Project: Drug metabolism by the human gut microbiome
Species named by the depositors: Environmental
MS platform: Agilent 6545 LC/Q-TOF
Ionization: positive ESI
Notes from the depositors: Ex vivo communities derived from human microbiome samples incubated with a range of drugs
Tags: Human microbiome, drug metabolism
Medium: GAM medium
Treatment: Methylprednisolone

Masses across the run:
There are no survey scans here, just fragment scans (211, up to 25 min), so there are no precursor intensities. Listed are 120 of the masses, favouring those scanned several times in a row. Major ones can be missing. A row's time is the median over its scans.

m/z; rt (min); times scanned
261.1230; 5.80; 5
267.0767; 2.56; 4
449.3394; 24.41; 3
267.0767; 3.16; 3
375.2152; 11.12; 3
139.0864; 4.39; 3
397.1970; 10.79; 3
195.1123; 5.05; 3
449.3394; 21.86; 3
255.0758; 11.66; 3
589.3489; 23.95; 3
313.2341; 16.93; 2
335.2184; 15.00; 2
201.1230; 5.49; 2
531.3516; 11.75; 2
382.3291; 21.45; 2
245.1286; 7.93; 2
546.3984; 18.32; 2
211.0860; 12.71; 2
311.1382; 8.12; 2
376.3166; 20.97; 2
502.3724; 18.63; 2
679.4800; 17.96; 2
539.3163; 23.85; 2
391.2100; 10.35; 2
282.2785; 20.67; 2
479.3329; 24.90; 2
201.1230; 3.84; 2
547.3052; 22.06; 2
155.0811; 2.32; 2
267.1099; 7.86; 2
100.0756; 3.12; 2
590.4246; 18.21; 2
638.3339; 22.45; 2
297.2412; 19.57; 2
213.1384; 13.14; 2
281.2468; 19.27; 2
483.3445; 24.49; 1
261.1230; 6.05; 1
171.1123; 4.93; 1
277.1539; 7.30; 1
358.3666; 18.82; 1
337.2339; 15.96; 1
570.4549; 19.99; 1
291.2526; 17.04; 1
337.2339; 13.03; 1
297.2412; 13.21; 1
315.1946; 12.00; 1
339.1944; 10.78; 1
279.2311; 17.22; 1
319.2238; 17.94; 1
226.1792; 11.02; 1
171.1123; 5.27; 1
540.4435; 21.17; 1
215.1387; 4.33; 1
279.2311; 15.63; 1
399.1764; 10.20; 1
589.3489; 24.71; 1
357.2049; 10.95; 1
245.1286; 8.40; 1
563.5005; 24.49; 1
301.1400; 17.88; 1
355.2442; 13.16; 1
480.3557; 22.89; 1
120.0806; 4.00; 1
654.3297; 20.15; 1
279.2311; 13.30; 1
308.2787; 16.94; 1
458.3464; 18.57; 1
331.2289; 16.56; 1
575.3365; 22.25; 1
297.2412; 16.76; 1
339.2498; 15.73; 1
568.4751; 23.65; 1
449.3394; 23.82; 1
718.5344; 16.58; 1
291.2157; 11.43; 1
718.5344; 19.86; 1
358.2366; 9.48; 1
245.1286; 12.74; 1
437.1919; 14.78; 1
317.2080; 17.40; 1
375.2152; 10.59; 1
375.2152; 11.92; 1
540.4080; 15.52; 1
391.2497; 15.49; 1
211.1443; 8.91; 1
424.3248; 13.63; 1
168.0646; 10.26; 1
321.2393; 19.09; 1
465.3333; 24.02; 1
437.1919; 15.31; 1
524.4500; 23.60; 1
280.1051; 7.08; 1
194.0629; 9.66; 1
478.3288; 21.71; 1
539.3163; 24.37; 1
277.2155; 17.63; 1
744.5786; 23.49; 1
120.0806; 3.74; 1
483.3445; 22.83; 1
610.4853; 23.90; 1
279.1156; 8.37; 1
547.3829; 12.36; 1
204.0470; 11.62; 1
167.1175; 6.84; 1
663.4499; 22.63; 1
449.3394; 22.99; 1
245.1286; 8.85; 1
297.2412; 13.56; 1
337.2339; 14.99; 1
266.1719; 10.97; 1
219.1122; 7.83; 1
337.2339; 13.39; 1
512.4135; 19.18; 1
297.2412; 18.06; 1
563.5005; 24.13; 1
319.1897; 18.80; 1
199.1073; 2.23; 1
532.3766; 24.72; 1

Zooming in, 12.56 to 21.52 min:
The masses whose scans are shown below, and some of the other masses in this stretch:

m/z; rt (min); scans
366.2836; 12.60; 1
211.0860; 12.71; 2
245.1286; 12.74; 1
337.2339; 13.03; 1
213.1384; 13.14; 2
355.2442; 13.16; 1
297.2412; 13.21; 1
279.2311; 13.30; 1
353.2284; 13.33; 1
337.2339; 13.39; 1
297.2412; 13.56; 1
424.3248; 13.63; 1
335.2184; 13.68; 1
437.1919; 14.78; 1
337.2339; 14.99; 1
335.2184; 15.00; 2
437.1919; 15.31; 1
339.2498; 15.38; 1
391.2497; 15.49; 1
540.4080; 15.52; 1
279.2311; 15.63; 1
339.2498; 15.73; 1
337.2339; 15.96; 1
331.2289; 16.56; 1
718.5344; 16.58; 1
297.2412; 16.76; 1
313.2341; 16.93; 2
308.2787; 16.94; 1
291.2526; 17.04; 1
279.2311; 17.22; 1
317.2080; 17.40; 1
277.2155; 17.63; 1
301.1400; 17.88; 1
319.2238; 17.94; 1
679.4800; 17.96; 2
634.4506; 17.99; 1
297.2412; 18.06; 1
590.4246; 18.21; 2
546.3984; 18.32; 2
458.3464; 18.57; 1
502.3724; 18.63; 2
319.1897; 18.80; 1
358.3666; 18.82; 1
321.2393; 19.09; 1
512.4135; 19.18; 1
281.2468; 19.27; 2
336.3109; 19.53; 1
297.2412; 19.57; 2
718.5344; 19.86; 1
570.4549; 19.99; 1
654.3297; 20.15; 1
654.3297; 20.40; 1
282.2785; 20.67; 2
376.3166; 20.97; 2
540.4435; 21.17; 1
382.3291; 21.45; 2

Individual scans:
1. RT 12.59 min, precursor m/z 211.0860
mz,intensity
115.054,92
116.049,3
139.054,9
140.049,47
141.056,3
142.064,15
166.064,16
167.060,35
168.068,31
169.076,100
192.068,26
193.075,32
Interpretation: C13H11N2O+; most likely C13H10N2O as [M+H]+. No structure assigned. Confidence 0.89.
Fragment ions: 193.075 = C13H9N2+ (H2O lost); 169.076 = C11H9N2+ (C2H2O lost); 167.060 = C11H7N2+ (C2H4O lost); 166.064 = C12H8N+ (CH3NO lost); 142.064 = C10H8N+ (C3H3NO lost); 140.049 = C10H6N+ (C3H5NO lost); 139.054 = C11H7+ (C2H4N2O lost); 115.054 = C9H7+ (C4H4N2O lost)

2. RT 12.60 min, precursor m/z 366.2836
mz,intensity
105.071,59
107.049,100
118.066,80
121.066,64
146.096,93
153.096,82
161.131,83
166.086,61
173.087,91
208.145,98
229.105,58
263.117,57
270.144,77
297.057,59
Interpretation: Tentative formulas, best first: C18H40NO6+, score 0.19. By mass alone: 146.096 C10H12N+, 118.066 C8H8N+.

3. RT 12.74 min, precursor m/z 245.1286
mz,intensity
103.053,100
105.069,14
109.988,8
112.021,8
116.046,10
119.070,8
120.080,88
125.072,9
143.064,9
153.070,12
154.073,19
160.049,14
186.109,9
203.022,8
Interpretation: [M+H]+ of C14H16N2O2; a weak lead is cyclo(L-Phe-D-Pro), O=C1NC(Cc2ccccc2)C(=O)N2CCCC12 or something close to it. Confidence 0.54. Likely class: Carboxylic acids and derivatives.
Fragment ions: 153.070 = C12H9+ (C2H8N2O2 lost); 125.072 = C6H9N2O+; 120.080 = C8H10N+; 105.069 = C8H9+; 103.053 = C8H7+
Candidates for C14H16N2O2 [M+H]+, with the chance of each: cyclo(L-Phe-D-Pro), O=C1NC(Cc2ccccc2)C(=O)N2CCCC12: 42%; none of these: 58%

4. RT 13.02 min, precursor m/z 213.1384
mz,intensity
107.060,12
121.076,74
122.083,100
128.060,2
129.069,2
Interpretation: C14H17N2+; most likely C14H16N2 as [M+H]+. No structure assigned. Confidence 0.98.
Fragment ions: 121.076 = C7H9N2+ (C7H8 lost); 107.060 = C6H7N2+
Candidates for C14H16N2 [M+H]+, with the chance of each: 3,5-dimethyl-2-(2-phenylethyl)pyrazine, Cc1cnc(CCc2ccccc2)c(C)n1: 9%; 2,5-dimethyl-3-(2-phenylethyl)pyrazine, Cc1cnc(C)c(CCc2ccccc2)n1 (in silico): 3%; none of these: 88%

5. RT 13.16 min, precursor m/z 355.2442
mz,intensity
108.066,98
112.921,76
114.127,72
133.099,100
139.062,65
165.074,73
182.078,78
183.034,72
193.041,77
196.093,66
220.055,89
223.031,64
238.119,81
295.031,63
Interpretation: By mass alone: 114.127 C7H16N+.

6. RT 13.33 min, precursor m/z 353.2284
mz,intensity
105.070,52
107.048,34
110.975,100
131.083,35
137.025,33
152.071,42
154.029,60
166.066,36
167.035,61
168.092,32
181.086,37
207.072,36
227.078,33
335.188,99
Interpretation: By mass alone: 152.071 C8H10NO2+, 105.070 C8H9+.

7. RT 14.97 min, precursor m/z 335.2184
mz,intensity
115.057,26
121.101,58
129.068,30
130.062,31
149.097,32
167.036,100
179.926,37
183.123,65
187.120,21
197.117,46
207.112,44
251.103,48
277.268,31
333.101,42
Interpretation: By mass alone: 149.097 C10H13O+, 121.101 C9H13+.

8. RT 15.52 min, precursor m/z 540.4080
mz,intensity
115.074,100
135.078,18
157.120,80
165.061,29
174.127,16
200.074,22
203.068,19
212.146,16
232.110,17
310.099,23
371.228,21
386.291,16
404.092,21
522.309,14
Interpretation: By mass alone: 174.127 C12H16N+.

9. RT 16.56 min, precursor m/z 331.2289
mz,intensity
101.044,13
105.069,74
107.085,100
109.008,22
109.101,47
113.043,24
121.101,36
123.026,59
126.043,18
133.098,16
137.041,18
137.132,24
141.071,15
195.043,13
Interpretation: Tentative composition C21H31O3+. Confidence 0.55.
Fragment ions: 137.132 = C10H17+; 121.101 = C9H13+; 109.101 = C8H13+; 107.085 = C8H11+; 105.069 = C8H9+

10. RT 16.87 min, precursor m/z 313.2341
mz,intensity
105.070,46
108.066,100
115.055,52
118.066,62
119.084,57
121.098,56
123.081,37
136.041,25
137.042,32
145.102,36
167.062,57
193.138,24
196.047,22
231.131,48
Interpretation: By mass alone: 118.066 C8H8N+, 105.070 C8H9+.

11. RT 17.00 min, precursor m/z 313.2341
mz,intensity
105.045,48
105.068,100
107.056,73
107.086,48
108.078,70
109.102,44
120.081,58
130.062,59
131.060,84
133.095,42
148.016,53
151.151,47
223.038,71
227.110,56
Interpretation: By mass alone: 120.081 C8H10N+, 109.102 C8H13+, 107.086 C8H11+. Possible markers: 120.081 (phenylalanine immonium).

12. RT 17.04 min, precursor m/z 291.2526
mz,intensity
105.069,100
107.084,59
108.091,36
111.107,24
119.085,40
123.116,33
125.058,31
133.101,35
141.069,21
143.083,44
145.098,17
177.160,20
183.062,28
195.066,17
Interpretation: Unassigned.

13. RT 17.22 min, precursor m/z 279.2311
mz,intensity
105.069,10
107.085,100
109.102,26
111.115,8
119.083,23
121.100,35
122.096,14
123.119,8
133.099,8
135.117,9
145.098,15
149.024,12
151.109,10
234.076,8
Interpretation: The ion is C18H31O2+. Confidence 1.00.
Fragment ions: 135.117 = C10H15+; 133.099 = C10H13+; 121.100 = C9H13+; 111.115 = C8H15+; 109.102 = C8H13+; 107.085 = C8H11+; 105.069 = C8H9+

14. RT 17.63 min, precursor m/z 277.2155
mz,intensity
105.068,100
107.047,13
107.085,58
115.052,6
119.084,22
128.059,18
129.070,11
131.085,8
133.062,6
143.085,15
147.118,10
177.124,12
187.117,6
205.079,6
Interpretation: The ion is C18H29O2+. Confidence 1.00. Likely class: Prenol lipids.
Fragment ions: 147.118 = C11H15+; 143.085 = C11H11+; 131.085 = C10H11+; 129.070 = C10H9+; 119.084 = C9H11+; 107.085 = C8H11+; 105.068 = C8H9+

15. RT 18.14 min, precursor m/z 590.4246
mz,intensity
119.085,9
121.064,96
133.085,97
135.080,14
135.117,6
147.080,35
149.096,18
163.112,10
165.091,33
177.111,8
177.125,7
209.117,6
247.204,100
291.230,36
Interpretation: [M+NH4]+ of C31H56O9; a weak lead is CCCCCCCCCc1ccc(OCCOCCOCCOCCOCCOCCOCCOCCO)cc1 or something close to it. A better scan would help confirm this. Confidence 0.51.
Fragment ions: 291.230 = C19H31O2+; 247.204 = C17H27O+; 209.117 = C12H17O3+; 165.091 = C10H13O2+; 163.112 = C11H15O+; 149.096 = C10H13O+; 147.080 = C10H11O+; 135.117 = C10H15+; 135.080 = C9H11O+; 121.064 = C8H9O+; 119.085 = C9H11+
Candidates for C31H56O9 [M+NH4]+, with the chance of each: CCCCCCCCCc1ccc(OCCOCCOCCOCCOCCOCCOCCOCCO)cc1: 26%; CCCCCCC(C)(C)c1ccc(OCCOCCOCCOCCOCCOCCOCCOCCO)cc1: 5%; CCC(C)CCC(CC)c1ccc(OCCOCCOCCOCCOCCOCCOCCOCCO)cc1: 3%; CCCCC(CCCC)c1ccc(OCCOCCOCCOCCOCCOCCOCCOCCO)cc1: 3%; CCCCCC(C)(CC)c1ccc(OCCOCCOCCOCCOCCOCCOCCOCCO)cc1: 3%; none of these: 60%

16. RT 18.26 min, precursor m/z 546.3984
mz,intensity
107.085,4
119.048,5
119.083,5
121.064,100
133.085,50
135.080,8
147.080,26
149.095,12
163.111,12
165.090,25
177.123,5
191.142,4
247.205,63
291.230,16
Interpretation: [M+NH4]+ of C29H52O8; best candidate, uncertain: CCCCCCCCCc1ccc(OCCOCCOCCOCCOCCOCCOCCO)cc1. Confidence 0.53.
Fragment ions: 291.230 = C19H31O2+; 247.205 = C17H27O+; 191.142 = C13H19O+; 165.090 = C10H13O2+; 163.111 = C11H15O+; 149.095 = C10H13O+; 147.080 = C10H11O+; 135.080 = C9H11O+; 121.064 = C8H9O+; 119.048 = C8H7O+; 107.085 = C8H11+
Candidates for C29H52O8 [M+NH4]+, with the chance of each: CCCCCCCCCc1ccc(OCCOCCOCCOCCOCCOCCOCCO)cc1: 53%; CCCCCCCCCc1ccccc1OCCOCCOCCOCCOCCOCCOCCO: 5%; none of these: 42%

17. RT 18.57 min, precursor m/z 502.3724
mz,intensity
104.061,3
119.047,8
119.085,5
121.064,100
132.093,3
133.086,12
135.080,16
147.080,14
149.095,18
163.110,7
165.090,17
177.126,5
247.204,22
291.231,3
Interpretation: [M+NH4]+ of C27H48O7; best candidate, uncertain: CCCCCCCCCc1ccc(OCCOCCOCCOCCOCCOCCO)cc1. Confidence 0.64. Likely class: Phenol ethers.
Fragment ions: 247.204 = C17H27O+; 177.126 = C12H17O+; 165.090 = C10H13O2+; 163.110 = C11H15O+; 149.095 = C10H13O+; 147.080 = C10H11O+; 135.080 = C9H11O+; 121.064 = C8H9O+; 119.085 = C9H11+; 119.047 = C8H7O+
Candidates for C27H48O7 [M+NH4]+, with the chance of each: CCCCCCCCCc1ccc(OCCOCCOCCOCCOCCOCCO)cc1: 64%; none of these: 36%

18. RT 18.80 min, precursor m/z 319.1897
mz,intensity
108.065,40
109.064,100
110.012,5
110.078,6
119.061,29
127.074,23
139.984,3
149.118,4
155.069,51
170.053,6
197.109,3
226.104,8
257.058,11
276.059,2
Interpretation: Tentative composition C19H27O4+. Confidence 0.75.
Fragment ions: 155.069 = C8H11O3+; 149.118 = C7H17O3+; 127.074 = C7H11O2+; 109.064 = C7H9O+

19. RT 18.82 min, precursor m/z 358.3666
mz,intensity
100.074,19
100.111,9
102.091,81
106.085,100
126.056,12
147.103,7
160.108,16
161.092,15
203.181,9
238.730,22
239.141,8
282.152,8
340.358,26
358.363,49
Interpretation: Tentative composition C22H48NO2+. Confidence 0.66.
Fragment ions: 358.363 = precursor; 340.358 = C22H46NO+ (H2O lost); 106.085 = C4H12NO2+; 102.091 = C5H12NO+; 100.111 = C6H14N+; 100.074 = C5H10NO+
Candidates for C22H44O2 [M+NH4]+, with the chance of each: behenic-acid, CCCCCCCCCCCCCCCCCCCCCC(=O)O: 26%; none of these: 74%

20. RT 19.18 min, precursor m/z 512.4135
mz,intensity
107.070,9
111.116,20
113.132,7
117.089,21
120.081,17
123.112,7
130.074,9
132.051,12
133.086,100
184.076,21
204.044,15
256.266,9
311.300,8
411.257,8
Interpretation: By mass alone: 120.081 C8H10N+, 113.132 C8H17+, 111.116 C8H15+, 107.070 C4H11O3+. Possible markers: 120.081 (phenylalanine immonium).

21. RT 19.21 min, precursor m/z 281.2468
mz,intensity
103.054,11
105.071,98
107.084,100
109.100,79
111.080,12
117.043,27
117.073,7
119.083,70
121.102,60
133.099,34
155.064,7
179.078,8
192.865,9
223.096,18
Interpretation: The ion is C18H33O2+. A better scan would help confirm this. Confidence 0.93.
Fragment ions: 121.102 = C9H13+; 111.080 = C7H11O+; 109.100 = C8H13+; 107.084 = C8H11+; 103.054 = C8H7+

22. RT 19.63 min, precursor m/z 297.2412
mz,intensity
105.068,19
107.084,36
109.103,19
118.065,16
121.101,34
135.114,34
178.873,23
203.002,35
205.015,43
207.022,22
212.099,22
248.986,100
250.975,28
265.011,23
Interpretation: Tentative composition C18H33O3+. This spectrum alone may not be enough to confirm it. Some main peaks are unassigned, so the spectrum may be mixed.

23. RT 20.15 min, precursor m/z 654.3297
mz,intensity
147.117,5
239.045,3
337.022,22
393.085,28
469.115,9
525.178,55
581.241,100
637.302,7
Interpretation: Likely CC(C)(C)c1ccc(OP2(=O)OCC3(CO2)COP(=O)(Oc2ccc(C(C)(C)C)cc2C(C)(C)C)OC3)c(C(C)(C)C)c1 (C33H50O8P2, [M+NH4]+). Confidence 0.72. Likely class: Organic phosphoric acids and derivatives.
Fragment ions: 637.302 = C33H51O8P2+ (NH3 lost); 581.241 = C29H43O8P2+ (C4H11N lost); 525.178 = C25H35O8P2+; 469.115 = C21H27O8P2+; 393.085 = C15H23O8P2+; 147.117 = C11H15+
Candidates for C33H50O8P2 [M+NH4]+, with the chance of each: CC(C)(C)c1ccc(OP2(=O)OCC3(CO2)COP(=O)(Oc2ccc(C(C)(C)C)cc2C(C)(C)C)OC3)c(C(C)(C)C)c1: 72%; none of these: 28%

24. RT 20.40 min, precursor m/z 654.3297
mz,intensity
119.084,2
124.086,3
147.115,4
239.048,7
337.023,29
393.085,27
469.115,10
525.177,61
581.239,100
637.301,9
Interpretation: Likely CC(C)(C)c1ccc(OP2(=O)OCC3(CO2)COP(=O)(Oc2ccc(C(C)(C)C)cc2C(C)(C)C)OC3)c(C(C)(C)C)c1 (C33H50O8P2, [M+NH4]+). Confidence 0.71.
Fragment ions: 637.301 = C33H51O8P2+ (NH3 lost); 581.239 = C29H43O8P2+ (C4H11N lost); 525.177 = C25H35O8P2+; 469.115 = C21H27O8P2+; 393.085 = C15H23O8P2+
Candidates for C33H50O8P2 [M+NH4]+, with the chance of each: CC(C)(C)c1ccc(OP2(=O)OCC3(CO2)COP(=O)(Oc2ccc(C(C)(C)C)cc2C(C)(C)C)OC3)c(C(C)(C)C)c1: 71%; none of these: 29%

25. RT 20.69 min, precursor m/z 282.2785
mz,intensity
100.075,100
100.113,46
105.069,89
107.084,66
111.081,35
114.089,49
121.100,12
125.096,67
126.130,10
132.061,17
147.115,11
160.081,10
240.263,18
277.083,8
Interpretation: The ion is C18H36NO+. Confidence 1.00.
Fragment ions: 147.115 = C11H15+; 125.096 = C8H13O+; 121.100 = C9H13+; 111.081 = C7H11O+; 107.084 = C8H11+; 105.069 = C8H9+; 100.113 = C6H14N+; 100.075 = C5H10NO+

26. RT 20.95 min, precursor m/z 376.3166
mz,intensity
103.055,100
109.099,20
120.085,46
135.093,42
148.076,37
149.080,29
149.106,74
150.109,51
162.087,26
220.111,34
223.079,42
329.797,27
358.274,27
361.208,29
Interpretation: Tentative composition C22H43NNaO2+. This ion alone may not settle the call.

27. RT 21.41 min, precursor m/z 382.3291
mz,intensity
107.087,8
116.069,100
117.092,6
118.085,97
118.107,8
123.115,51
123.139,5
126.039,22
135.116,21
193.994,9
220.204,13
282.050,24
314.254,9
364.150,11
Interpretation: C23H44NO3+; most likely C23H43NO3 as [M+H]+. No structure assigned. Confidence 0.74. Likely class: Carboxylic acids and derivatives.
Fragment ions: 220.204 = C15H26N+; 135.116 = C10H15+; 123.115 = C9H15+; 118.085 = C5H12NO2+; 116.069 = C5H10NO2+

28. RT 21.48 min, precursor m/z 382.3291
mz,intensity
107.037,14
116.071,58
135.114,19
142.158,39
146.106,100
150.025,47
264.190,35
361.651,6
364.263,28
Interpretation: Tentative composition C23H44NO3+. A better scan would help confirm this. Some main peaks are unassigned, so the spectrum may be mixed.

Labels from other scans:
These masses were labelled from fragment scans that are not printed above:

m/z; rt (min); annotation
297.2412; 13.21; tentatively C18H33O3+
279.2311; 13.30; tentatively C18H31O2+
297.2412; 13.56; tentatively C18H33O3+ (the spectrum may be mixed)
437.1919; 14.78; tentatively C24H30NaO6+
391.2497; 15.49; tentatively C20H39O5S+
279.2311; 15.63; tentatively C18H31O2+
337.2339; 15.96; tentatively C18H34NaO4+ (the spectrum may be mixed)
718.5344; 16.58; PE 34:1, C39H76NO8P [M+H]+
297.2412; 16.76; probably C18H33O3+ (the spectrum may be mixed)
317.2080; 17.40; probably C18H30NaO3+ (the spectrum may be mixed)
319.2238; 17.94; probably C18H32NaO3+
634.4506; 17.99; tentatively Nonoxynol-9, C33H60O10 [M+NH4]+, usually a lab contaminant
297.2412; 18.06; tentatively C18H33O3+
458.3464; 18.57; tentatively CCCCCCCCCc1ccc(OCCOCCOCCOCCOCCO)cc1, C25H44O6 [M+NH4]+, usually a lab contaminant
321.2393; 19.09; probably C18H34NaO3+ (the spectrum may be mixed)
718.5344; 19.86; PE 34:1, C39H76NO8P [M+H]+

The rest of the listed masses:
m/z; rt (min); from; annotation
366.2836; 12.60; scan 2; unknown
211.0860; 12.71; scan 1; probably C13H10N2O [M+H]+
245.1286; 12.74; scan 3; tentatively cyclo(L-Phe-D-Pro) or an isomer, C14H16N2O2 [M+H]+
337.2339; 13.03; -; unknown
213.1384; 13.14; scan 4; probably C14H16N2 [M+H]+
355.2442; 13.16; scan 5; unknown
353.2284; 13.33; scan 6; unknown
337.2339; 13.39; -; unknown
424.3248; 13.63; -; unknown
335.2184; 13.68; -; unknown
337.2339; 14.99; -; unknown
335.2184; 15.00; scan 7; unknown
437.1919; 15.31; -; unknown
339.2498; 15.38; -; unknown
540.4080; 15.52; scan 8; unknown
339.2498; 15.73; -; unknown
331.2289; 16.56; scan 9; tentatively C21H31O3+
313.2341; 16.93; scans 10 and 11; unknown
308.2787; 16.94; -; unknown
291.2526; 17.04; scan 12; unknown
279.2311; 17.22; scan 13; C18H31O2+
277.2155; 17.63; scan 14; C18H29O2+
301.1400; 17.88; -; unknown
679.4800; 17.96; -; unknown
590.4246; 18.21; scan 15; tentatively CCCCCCCCCc1ccc(OCCOCCOCCOCCOCCOCCOCCOCCO)cc1 or an isomer, C31H56O9 [M+NH4]+, usually a lab contaminant
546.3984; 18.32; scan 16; tentatively CCCCCCCCCc1ccc(OCCOCCOCCOCCOCCOCCOCCO)cc1, C29H52O8 [M+NH4]+, usually a lab contaminant
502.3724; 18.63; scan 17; tentatively CCCCCCCCCc1ccc(OCCOCCOCCOCCOCCOCCO)cc1, C27H48O7 [M+NH4]+, usually a lab contaminant
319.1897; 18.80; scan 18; tentatively C19H27O4+
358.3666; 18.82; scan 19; tentatively C22H48NO2+
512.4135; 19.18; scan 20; unknown
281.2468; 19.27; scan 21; probably C18H33O2+
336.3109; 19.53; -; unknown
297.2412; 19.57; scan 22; tentatively C18H33O3+ (the spectrum may be mixed)
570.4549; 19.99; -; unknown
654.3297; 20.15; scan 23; likely CC(C)(C)c1ccc(OP2(=O)OCC3(CO2)COP(=O)(Oc2ccc(C(C)(C)C)cc2C(C)(C)C)OC3)c(C(C)(C)C)c1, C33H50O8P2 [M+NH4]+, usually a lab contaminant
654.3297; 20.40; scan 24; likely CC(C)(C)c1ccc(OP2(=O)OCC3(CO2)COP(=O)(Oc2ccc(C(C)(C)C)cc2C(C)(C)C)OC3)c(C(C)(C)C)c1, C33H50O8P2 [M+NH4]+, usually a lab contaminant
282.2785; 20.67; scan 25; C18H36NO+
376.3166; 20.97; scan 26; tentatively C22H43NNaO2+
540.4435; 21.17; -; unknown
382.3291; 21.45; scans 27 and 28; probably C23H43NO3 [M+H]+